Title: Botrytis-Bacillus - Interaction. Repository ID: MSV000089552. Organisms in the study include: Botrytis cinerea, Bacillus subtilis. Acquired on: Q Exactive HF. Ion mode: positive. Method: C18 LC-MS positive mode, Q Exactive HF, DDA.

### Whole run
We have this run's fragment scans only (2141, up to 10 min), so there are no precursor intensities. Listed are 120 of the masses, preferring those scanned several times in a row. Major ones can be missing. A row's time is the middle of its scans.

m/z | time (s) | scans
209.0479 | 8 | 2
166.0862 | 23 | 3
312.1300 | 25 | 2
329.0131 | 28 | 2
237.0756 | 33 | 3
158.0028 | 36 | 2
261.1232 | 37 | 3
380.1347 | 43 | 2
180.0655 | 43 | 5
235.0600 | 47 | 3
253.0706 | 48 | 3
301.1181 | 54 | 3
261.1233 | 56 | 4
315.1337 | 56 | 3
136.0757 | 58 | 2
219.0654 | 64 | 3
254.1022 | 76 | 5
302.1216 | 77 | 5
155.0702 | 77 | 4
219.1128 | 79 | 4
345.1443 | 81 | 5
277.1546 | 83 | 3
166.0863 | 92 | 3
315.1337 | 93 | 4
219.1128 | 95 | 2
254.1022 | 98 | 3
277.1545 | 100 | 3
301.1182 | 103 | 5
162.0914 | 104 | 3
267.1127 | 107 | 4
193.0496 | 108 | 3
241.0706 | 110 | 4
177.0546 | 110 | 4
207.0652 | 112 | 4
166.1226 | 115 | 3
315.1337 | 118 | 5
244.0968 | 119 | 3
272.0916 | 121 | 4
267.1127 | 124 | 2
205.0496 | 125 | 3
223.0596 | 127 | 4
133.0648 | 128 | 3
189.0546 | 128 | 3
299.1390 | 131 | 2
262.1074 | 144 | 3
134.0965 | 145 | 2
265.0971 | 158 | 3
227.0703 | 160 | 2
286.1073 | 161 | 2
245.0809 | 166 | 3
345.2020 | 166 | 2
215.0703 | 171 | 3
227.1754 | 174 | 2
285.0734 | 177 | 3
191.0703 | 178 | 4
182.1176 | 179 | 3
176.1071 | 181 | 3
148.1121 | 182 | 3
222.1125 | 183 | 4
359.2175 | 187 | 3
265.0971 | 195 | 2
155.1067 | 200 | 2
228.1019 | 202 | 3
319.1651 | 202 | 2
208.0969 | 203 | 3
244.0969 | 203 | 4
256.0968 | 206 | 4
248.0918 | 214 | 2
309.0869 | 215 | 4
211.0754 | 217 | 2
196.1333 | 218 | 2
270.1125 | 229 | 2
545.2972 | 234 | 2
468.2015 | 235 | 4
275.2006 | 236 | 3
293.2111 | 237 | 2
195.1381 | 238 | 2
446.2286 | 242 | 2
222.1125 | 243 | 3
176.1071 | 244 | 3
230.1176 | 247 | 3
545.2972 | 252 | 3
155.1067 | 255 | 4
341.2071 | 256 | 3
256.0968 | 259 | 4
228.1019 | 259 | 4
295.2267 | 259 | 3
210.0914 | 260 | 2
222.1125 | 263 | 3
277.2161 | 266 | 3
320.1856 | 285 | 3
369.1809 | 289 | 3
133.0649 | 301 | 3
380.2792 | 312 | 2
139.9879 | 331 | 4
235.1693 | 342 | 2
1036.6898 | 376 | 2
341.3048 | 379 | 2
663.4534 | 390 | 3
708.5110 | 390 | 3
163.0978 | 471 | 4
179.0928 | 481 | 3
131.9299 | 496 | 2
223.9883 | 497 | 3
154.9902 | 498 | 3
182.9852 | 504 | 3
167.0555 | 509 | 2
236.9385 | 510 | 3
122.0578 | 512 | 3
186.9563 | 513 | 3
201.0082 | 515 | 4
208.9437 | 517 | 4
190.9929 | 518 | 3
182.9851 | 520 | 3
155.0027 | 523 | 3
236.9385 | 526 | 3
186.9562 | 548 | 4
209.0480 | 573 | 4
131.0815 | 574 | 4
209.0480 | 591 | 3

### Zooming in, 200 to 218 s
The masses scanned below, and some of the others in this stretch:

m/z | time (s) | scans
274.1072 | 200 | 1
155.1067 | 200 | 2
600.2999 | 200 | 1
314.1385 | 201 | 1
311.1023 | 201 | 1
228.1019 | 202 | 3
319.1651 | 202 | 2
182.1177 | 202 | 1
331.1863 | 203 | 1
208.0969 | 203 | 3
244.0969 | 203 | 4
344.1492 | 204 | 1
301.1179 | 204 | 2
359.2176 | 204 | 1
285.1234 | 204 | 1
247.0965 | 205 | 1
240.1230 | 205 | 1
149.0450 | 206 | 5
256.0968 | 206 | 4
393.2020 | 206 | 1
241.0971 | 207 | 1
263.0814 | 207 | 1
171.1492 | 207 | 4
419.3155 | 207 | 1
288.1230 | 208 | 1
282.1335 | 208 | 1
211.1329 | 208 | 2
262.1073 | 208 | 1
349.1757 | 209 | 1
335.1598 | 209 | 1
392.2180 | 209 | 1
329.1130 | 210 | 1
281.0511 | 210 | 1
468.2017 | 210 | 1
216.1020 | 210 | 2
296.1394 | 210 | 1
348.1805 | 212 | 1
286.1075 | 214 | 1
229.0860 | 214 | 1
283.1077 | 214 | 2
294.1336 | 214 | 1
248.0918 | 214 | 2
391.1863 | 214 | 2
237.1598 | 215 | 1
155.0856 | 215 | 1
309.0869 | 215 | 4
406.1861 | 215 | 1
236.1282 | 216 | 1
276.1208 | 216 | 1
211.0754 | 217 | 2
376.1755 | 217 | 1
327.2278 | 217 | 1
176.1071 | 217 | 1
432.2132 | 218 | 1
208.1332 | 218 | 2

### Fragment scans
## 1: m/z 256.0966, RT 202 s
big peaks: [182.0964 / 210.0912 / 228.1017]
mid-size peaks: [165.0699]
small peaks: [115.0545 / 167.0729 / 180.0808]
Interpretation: Ion C15H14NO3+, likely [M+H]+ of C15H13NO3; structure open. (p = 0.80).
Assigned peaks:
165.0699 C13H9+ (C2H5NO3 lost)
180.0808 C13H10N+ (C2H4O3 lost)
182.0964 C13H12N+ (C2H2O3 lost)
210.0912 C14H12NO+ (CH2O2 lost)
228.1017 C14H14NO2+ (CO lost)
Structure candidates for C15H13NO3 [M+H]+, most likely first:
O=Cc1ccc2n1C(Cc1ccccc1)C(=O)OC2 (31%)
not listed (69%)

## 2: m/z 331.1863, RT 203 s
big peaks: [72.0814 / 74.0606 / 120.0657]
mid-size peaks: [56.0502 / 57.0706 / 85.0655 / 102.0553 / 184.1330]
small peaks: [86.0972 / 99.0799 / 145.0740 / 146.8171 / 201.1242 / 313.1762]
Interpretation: Ion C15H27N2O6+, likely [M+H]+ of C15H26N2O6; structure open. (p = 0.99). Class: Carboxylic acids and derivatives.
Assigned peaks:
56.0502 C3H6N+
57.0706 C4H9+
72.0814 C4H10N+
74.0606 C3H8NO+
85.0655 C5H9O+
86.0972 C5H12N+
99.0799 C6H11O+
102.0553 C4H8NO2+
120.0657 C4H10NO3+
184.1330 C10H18NO2+ (C5H9NO4 lost)
201.1242 C9H17N2O3+ (C6H10O3 lost)
313.1762 C15H25N2O5+ (H2O lost)

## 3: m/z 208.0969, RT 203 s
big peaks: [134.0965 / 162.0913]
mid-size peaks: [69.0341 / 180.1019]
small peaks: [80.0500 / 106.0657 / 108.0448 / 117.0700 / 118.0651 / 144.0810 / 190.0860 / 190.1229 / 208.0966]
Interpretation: Composition C11H14NO3+; not identified further. (p = 0.99).
Assigned peaks:
69.0341 C4H5O+ (C7H9NO2 lost)
106.0657 C7H8N+ (C4H6O3 lost)
108.0448 C6H6NO+ (C5H8O2 lost)
134.0965 C9H12N+ (C2H2O3 lost)
144.0810 C10H10N+ (CH2O2 + H2O lost)
162.0913 C10H12NO+ (CH2O2 lost)
180.1019 C10H14NO2+ (CO lost)
190.0860 C11H12NO2+ (H2O lost)
208.0966 C11H14NO3+ (precursor)
Structure candidates for C11H13NO3 [M+H]+, most likely first:
CC(C)C1C(=O)OCc2ccc(C=O)n21 (13%)
not listed (87%)

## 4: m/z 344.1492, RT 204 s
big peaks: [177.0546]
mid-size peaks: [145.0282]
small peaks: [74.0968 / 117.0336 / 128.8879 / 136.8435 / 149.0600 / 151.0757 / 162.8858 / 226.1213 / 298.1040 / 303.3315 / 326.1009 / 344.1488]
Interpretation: Composition C19H22NO5+; not identified further. (p = 1.00). Class: Cinnamic acids and derivatives.
Assigned peaks:
145.0282 C9H5O2+ (C10H17NO3 lost)
151.0757 C9H11O2+ (C10H11NO3 lost)
177.0546 C10H9O3+ (C9H13NO2 lost)
344.1488 C19H22NO5+ (precursor)

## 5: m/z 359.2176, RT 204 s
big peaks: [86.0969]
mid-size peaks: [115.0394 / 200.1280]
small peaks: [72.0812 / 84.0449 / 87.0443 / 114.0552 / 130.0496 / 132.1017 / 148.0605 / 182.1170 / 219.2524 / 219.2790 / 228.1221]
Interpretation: Ion C17H31N2O6+, likely [M+H]+ of C17H30N2O6; structure open. (p = 0.98). Class: Carboxylic acids and derivatives.
Assigned peaks:
72.0812 C4H10N+
86.0969 C5H12N+
115.0394 C5H7O3+
132.1017 C6H14NO2+
182.1170 C10H16NO2+ (C7H15NO4 lost)
200.1280 C10H18NO3+ (C7H13NO3 lost)
Structure candidates for C17H30N2O6 [M+H]+, most likely first:
CCC(C)C(NC(=O)C(NC(=O)CCCC(=O)O)C(C)CC)C(=O)O (in silico) (12%)
not listed (88%)

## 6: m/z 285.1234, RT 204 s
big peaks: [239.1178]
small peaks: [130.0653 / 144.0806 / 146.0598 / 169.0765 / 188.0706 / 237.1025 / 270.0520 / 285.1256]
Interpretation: Ion C16H17N2O3+, likely [M+H]+ of C16H16N2O3; structure open. (p = 0.92).
Assigned peaks:
188.0706 C11H10NO2+ (C5H7NO lost)
239.1178 C15H15N2O+ (CH2O2 lost)
285.1256 C16H17N2O3+ (precursor)
Structure candidates for C16H16N2O3 [M+H]+, most likely first:
3-(1H-indol-3-yl)-2-(pent-4-ynoylamino)propanoic acid, C#CCCC(=O)NC(Cc1c[nH]c2ccccc12)C(=O)O (44%)
CC12CCC(=O)N1C(C(=O)O)Cc1c2[nH]c2ccccc12 (5%)
not listed (51%)

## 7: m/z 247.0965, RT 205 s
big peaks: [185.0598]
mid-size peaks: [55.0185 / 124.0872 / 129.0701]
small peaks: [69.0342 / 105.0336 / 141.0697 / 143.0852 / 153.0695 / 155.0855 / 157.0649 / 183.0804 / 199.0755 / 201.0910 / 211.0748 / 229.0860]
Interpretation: Composition C14H15O4+; not identified further. (p = 1.00).
Assigned peaks:
55.0185 C3H3O+ (C11H12O3 lost)
129.0701 C10H9+ (C4H6O4 lost)
155.0855 C12H11+ (C2H4O4 lost)
157.0649 C11H9O+ (C3H6O3 lost)
183.0804 C13H11O+ (CH2O2 + H2O lost)
185.0598 C12H9O2+ (C2H6O2 lost)
199.0755 C13H11O2+ (CH4O2 lost)

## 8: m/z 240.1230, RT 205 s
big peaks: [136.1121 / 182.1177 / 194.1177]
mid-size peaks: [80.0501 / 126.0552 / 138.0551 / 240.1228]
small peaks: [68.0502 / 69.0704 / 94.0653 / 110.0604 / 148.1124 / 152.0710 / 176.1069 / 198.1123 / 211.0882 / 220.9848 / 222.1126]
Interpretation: Ion C12H18NO4+, likely [M+H]+ of C12H17NO4; structure open. (p = 0.99). Class: Carboxylic acids and derivatives.
Assigned peaks:
68.0502 C4H6N+ (C8H12O4 lost)
69.0704 C5H9+ (C7H9NO4 lost)
80.0501 C5H6N+ (C7H12O4 lost)
94.0653 C6H8N+ (C6H10O4 lost)
110.0604 C6H8NO+ (C6H10O3 lost)
126.0552 C6H8NO2+ (C6H10O2 lost)
136.1121 C9H14N+ (C3H4O4 lost)
138.0551 C7H8NO2+ (C5H10O2 lost)
148.1124 C10H14N+ (C2H4O4 lost)
176.1069 C11H14NO+ (CH2O2 + H2O lost)
182.1177 C10H16NO2+ (C2H2O2 lost)
194.1177 C11H16NO2+ (CH2O2 lost)
198.1123 C10H16NO3+ (C2H2O lost)
222.1126 C12H16NO3+ (H2O lost)
240.1228 C12H18NO4+ (precursor)
Structure candidates for C12H17NO4 [M+H]+, most likely first:
2-[2-(2-hydroxyacetyl)pyrrol-1-yl]-3-methylpentanoic acid, CCC(C)C(C(=O)O)n1cccc1C(=O)CO (12%)
not listed (88%)

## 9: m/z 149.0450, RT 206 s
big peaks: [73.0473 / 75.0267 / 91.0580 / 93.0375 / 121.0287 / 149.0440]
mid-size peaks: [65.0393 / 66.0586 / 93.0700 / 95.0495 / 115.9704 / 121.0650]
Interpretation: By mass alone: 95.0495 C6H7O+.

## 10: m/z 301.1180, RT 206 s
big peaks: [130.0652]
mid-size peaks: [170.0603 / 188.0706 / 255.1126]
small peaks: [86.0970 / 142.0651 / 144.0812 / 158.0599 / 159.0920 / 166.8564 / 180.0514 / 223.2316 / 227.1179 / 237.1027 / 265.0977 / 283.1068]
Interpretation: Ion C16H17N2O4+, likely [M+H]+ of C16H16N2O4; structure open. (p = 0.97).
Assigned peaks:
130.0652 C9H8N+ (C7H9NO4 lost)
142.0651 C10H8N+ (C6H9NO4 lost)
170.0603 C11H8NO+ (C5H9NO3 lost)
188.0706 C11H10NO2+ (C5H7NO2 lost)
255.1126 C15H15N2O2+ (CH2O2 lost)

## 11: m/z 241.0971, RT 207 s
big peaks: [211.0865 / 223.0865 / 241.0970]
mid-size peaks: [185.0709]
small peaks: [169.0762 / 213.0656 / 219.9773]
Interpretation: Ion C14H13N2O2+, likely [M+H]+ of C14H12N2O2; structure open. (p = 1.00).
Assigned peaks:
185.0709 C11H9N2O+ (C3H4O lost)
211.0865 C13H11N2O+ (CH2O lost)
213.0656 C12H9N2O2+ (C2H4 lost)
223.0865 C14H11N2O+ (H2O lost)
241.0970 C14H13N2O2+ (precursor)
Structure candidates for C14H12N2O2 [M+H]+, most likely first:
3-hydroxy-1-(9H-pyrido[3,4-b]indol-1-yl)propan-1-one, O=C(CCO)c1nccc2c1[nH]c1ccccc12 (in silico) (21%)
not listed (79%)

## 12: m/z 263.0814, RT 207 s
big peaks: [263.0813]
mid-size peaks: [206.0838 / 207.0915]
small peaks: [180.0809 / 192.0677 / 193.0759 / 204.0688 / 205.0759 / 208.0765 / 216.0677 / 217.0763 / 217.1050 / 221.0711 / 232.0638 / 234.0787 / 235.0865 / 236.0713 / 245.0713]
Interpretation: Composition C16H11N2O2+; not identified further. (p = 1.00).
Assigned peaks:
180.0809 C13H10N+ (C3HNO2 lost)
193.0759 C13H9N2+ (C3H2O2 lost)
205.0759 C14H9N2+ (C2H2O2 lost)
206.0838 C14H10N2+•
207.0915 C14H11N2+ (C2O2 lost)
208.0765 C14H10NO+ (C2HNO lost)
217.0763 C15H9N2+ (CH2O2 lost)
221.0711 C14H9N2O+ (C2H2O lost)
234.0787 C15H10N2O+•
235.0865 C15H11N2O+ (CO lost)
263.0813 C16H11N2O2+ (precursor)

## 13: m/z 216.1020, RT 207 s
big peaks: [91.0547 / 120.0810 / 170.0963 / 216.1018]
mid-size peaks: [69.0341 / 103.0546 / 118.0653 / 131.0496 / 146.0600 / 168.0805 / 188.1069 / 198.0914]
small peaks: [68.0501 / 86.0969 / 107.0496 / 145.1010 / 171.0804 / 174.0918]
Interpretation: Composition C13H14NO2+; not identified further. (p = 1.00).
Assigned peaks:
68.0501 C4H6N+ (C9H8O2 lost)
69.0341 C4H5O+ (C9H9NO lost)
91.0547 C7H7+ (C6H7NO2 lost)
103.0546 C8H7+ (C5H7NO2 lost)
107.0496 C7H7O+ (C6H7NO lost)
118.0653 C8H8N+ (C5H6O2 lost)
120.0810 C8H10N+ (C5H4O2 lost)
131.0496 C9H7O+ (C4H7NO lost)
145.1010 C11H13+ (C2HNO2 lost)
146.0600 C9H8NO+ (C4H6O lost)
168.0805 C12H10N+ (CH4O2 lost)
170.0963 C12H12N+ (CH2O2 lost)
171.0804 C12H11O+ (CH3NO lost)
174.0918 C11H12NO+ (C2H2O lost)
188.1069 C12H14NO+ (CO lost)
198.0914 C13H12NO+ (H2O lost)
216.1018 C13H14NO2+ (precursor)

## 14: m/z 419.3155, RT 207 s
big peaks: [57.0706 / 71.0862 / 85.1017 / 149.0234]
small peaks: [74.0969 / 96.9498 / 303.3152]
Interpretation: Ion C26H43O4+, likely [M+H]+ of C26H42O4; structure open. (p = 0.97).
Assigned peaks:
57.0706 C4H9+
71.0862 C5H11+
85.1017 C6H13+
149.0234 C8H5O3+

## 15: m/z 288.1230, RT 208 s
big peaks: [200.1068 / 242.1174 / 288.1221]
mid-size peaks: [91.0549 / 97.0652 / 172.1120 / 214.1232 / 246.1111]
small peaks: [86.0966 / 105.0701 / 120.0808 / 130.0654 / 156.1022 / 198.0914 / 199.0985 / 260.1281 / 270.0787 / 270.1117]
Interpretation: Composition C16H18NO4+; not identified further. (p = 1.00). Class: Carboxylic acids and derivatives.
Assigned peaks:
91.0549 C7H7+ (C9H11NO4 lost)
97.0652 C6H9O+ (C10H9NO3 lost)
130.0654 C9H8N+ (C7H10O4 lost)
172.1120 C12H14N+ (C4H4O4 lost)
198.0914 C13H12NO+ (C3H6O3 lost)
200.1068 C13H14NO+ (C3H4O3 lost)
214.1232 C14H16NO+ (C2H2O3 lost)
242.1174 C15H16NO2+ (CH2O2 lost)
260.1281 C15H18NO3+ (CO lost)
288.1221 C16H18NO4+ (precursor)

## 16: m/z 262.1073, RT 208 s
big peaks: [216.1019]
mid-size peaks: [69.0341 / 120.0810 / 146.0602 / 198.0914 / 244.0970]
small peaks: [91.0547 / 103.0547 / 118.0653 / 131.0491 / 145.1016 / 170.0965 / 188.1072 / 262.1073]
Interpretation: Composition C14H16NO4+; not identified further. (p = 1.00). Class: Carboxylic acids and derivatives.
Assigned peaks:
69.0341 C4H5O+ (C10H11NO3 lost)
91.0547 C7H7+ (C7H9NO4 lost)
103.0547 C8H7+ (C6H9NO4 lost)
118.0653 C8H8N+ (C6H8O4 lost)
120.0810 C8H10N+ (C6H6O4 lost)
131.0491 C9H7O+ (C5H9NO3 lost)
146.0602 C9H8NO+ (C5H8O3 lost)
170.0965 C12H12N+ (C2H4O4 lost)
188.1072 C12H14NO+ (C2H2O3 lost)
198.0914 C13H12NO+ (CH2O2 + H2O lost)
216.1019 C13H14NO2+ (CH2O2 lost)
244.0970 C14H14NO3+ (H2O lost)
262.1073 C14H16NO4+ (precursor)
Structure candidates for C14H15NO4 [M+H]+, most likely first:
CC1CC(=O)N(C(Cc2ccccc2)C(=O)O)C1=O (24%)
not listed (76%)

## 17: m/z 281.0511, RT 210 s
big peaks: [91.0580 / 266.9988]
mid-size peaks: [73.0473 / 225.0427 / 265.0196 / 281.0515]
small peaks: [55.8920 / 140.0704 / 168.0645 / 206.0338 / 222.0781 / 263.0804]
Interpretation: Reads as siloxane background ion. (p = 0.95)

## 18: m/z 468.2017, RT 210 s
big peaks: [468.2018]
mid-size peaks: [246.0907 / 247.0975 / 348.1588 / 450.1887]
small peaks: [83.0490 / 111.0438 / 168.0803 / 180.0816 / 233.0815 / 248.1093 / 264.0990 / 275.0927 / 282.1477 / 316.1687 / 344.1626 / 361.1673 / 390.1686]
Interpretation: Best ion formula, uncertain: C26H30NO7+. (p = 0.70).
Assigned peaks:
83.0490 C5H7O+
111.0438 C6H7O2+
168.0803 C12H10N+
180.0816 C13H10N+
233.0815 C13H13O4+
247.0975 C14H15O4+
264.0990 C14H16O5+•
275.0927 C15H15O5+ (C11H15NO2 lost)
282.1477 C15H22O5+•
344.1626 C20H24O5+•
361.1673 C23H23NO3+•
390.1686 C21H26O7+•
468.2018 C26H30NO7+ (precursor)

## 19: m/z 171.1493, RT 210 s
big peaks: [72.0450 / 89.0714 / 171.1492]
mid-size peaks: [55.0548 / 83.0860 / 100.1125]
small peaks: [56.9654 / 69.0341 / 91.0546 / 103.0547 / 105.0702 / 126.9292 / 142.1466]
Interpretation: Ion C9H19N2O+, likely [M+H]+ of C9H18N2O; structure open. (p = 0.89).
Assigned peaks:
55.0548 C4H7+ (C5H12N2O lost)
72.0450 C3H6NO+ (C6H13N lost)
83.0860 C6H11+ (C3H8N2O lost)
89.0714 C3H9N2O+ (C6H10 lost)
100.1125 C6H14N+ (C3H5NO lost)
171.1492 C9H19N2O+ (precursor)
Structure candidates for C9H18N2O [M+H]+, most likely first:
3-Cyclohexyl-1,1-dimethylurea, CN(C)C(=O)NC1CCCCC1 (28%)
not listed (72%)

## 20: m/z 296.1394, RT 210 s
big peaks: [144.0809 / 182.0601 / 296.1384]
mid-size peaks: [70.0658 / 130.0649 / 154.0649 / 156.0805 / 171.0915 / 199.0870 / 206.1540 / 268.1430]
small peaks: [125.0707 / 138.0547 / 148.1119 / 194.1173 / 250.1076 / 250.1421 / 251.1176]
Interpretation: Ion C17H18N3O2+, likely [M+H]+ of C17H17N3O2; structure open. (p = 0.96).
Assigned peaks:
70.0658 C4H8N+
125.0707 C6H9N2O+ (C11H9NO lost)
130.0649 C9H8N+ (C8H10N2O2 lost)
138.0547 C7H8NO2+ (C10H10N2 lost)
144.0809 C10H10N+ (C7H8N2O2 lost)
148.1119 C10H14N+ (C7H4N2O2 lost)
154.0649 C11H8N+ (C6H10N2O2 lost)
156.0805 C11H10N+ (C6H8N2O2 lost)
171.0915 C11H11N2+ (C6H7NO2 lost)
182.0601 C12H8NO+ (C5H10N2O lost)
199.0870 C12H11N2O+ (C5H7NO lost)
251.1176 C16H15N2O+ (CH3NO lost)
296.1384 C17H18N3O2+ (precursor)
Structure candidates for C17H17N3O2 [M+H]+, most likely first:
O=C1C2Cc3c([nH]c4ccccc34)CN2C(=O)C2CCCN12 (48%)
Cc1[nH]c2ccccc2c1C=C1NC(=O)C2CCCN2C1=O (5%)
O=C1C2Cc3c([nH]c4ccccc34)CN2C(=O)CN1C1CC1 (4%)
not listed (43%)

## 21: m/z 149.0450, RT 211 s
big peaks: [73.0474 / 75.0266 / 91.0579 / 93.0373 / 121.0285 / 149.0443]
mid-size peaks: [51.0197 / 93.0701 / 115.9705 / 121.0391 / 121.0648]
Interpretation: Best ion formula, uncertain: C5H9O5+. This scan alone may not settle the call. Much of the strong signal is not assigned to this ion.

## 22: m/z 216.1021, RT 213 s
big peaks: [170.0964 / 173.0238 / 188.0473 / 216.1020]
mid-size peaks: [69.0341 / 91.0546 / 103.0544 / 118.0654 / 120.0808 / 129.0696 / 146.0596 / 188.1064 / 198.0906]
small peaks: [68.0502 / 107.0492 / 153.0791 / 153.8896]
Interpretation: Best ion formula, uncertain: C13H14NO2+. (p = 0.64).
Assigned peaks:
68.0502 C4H6N+ (C9H8O2 lost)
69.0341 C4H5O+ (C9H9NO lost)
91.0546 C7H7+ (C6H7NO2 lost)
103.0544 C8H7+ (C5H7NO2 lost)
107.0492 C7H7O+ (C6H7NO lost)
118.0654 C8H8N+ (C5H6O2 lost)
120.0808 C8H10N+ (C5H4O2 lost)
129.0696 C10H9+ (C3H5NO2 lost)
146.0596 C9H8NO+ (C4H6O lost)
170.0964 C12H12N+ (CH2O2 lost)
188.1064 C12H14NO+ (CO lost)
216.1020 C13H14NO2+ (precursor)

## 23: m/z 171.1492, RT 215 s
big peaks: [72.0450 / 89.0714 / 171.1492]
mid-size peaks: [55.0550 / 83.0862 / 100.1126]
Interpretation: Ion C9H19N2O+, likely [M+H]+ of C9H18N2O; structure open. (p = 0.90).
Assigned peaks:
55.0550 C4H7+ (C5H12N2O lost)
72.0450 C3H6NO+ (C6H13N lost)
83.0862 C6H11+ (C3H8N2O lost)
89.0714 C3H9N2O+ (C6H10 lost)
100.1126 C6H14N+ (C3H5NO lost)
171.1492 C9H19N2O+ (precursor)
Structure candidates for C9H18N2O [M+H]+, most likely first:
3-Cyclohexyl-1,1-dimethylurea, CN(C)C(=O)NC1CCCCC1 (28%)
not listed (72%)

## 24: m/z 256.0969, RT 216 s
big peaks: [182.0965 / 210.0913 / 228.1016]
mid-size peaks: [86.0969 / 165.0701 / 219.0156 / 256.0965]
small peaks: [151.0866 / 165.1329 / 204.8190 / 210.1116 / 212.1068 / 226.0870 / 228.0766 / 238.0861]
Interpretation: Ion C15H14NO3+, likely [M+H]+ of C15H13NO3; structure open. (p = 0.77).
Assigned peaks:
165.0701 C13H9+ (C2H5NO3 lost)
182.0965 C13H12N+ (C2H2O3 lost)
210.0913 C14H12NO+ (CH2O2 lost)
212.1068 C14H14NO+ (CO2 lost)
226.0870 C14H12NO2+ (CH2O lost)
228.1016 C14H14NO2+ (CO lost)
238.0861 C15H12NO2+ (H2O lost)
256.0965 C15H14NO3+ (precursor)
Structure candidates for C15H13NO3 [M+H]+, most likely first:
O=Cc1ccc2n1C(Cc1ccccc1)C(=O)OC2 (31%)
not listed (69%)

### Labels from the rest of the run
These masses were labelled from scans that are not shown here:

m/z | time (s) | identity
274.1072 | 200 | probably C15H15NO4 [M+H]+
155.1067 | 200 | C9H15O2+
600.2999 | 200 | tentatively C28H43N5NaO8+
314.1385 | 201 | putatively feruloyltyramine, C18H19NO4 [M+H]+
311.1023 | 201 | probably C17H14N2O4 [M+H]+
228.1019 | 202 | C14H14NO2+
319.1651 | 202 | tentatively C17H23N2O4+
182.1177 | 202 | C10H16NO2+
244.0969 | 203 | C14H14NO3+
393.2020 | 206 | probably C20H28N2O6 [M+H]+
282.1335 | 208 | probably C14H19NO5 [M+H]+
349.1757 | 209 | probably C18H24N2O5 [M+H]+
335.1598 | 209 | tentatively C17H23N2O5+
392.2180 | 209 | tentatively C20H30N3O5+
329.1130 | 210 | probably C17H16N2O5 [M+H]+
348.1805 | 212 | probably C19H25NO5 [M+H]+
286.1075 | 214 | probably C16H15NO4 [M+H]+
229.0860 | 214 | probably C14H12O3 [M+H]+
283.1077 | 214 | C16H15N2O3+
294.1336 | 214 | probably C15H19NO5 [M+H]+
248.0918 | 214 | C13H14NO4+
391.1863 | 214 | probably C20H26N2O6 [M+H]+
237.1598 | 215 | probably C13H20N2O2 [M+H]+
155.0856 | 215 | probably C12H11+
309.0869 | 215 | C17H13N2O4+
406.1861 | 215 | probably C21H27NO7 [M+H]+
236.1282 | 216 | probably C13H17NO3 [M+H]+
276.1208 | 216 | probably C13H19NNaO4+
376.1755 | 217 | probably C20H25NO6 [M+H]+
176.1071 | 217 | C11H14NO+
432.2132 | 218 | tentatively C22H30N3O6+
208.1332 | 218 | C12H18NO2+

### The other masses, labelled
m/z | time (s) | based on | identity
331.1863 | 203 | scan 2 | probably C15H26N2O6 [M+H]+
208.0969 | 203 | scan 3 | C11H14NO3+
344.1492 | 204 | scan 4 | C19H22NO5+
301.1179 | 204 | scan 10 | probably C16H16N2O4 [M+H]+
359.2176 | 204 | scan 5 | probably C17H30N2O6 [M+H]+
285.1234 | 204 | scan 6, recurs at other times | probably C16H16N2O3 [M+H]+ (perhaps background, or a peak's tail)
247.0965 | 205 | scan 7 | C14H15O4+
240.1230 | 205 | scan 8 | probably C12H17NO4 [M+H]+
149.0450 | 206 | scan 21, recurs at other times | tentatively C5H9O5+ (the spectrum may be mixed) (perhaps background, or a peak's tail)
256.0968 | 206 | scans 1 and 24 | probably C15H13NO3 [M+H]+
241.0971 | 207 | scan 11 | probably C14H12N2O2 [M+H]+
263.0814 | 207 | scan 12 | C16H11N2O2+
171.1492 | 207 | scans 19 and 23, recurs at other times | probably C9H18N2O [M+H]+ (perhaps background, or a peak's tail)
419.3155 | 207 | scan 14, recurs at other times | probably C26H42O4 [M+H]+ (perhaps background, or a peak's tail)
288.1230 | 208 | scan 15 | C16H18NO4+
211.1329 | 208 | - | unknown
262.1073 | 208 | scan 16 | C14H16NO4+
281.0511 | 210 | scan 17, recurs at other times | probably a siloxane background ion (perhaps background, or a peak's tail)
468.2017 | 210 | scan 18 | tentatively C26H30NO7+
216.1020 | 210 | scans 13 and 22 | C13H14NO2+
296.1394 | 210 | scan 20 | probably C17H17N3O2 [M+H]+
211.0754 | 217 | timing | probably [M+H-H2O]+ of the molecule that gives 229.0860 (C14H12O3)
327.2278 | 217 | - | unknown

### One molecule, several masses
- At 214 s, 2 masses probably come from one molecule, C14H12O3: 229.0860 [M+H]+ and 211.0754 [M+H-H2O]+.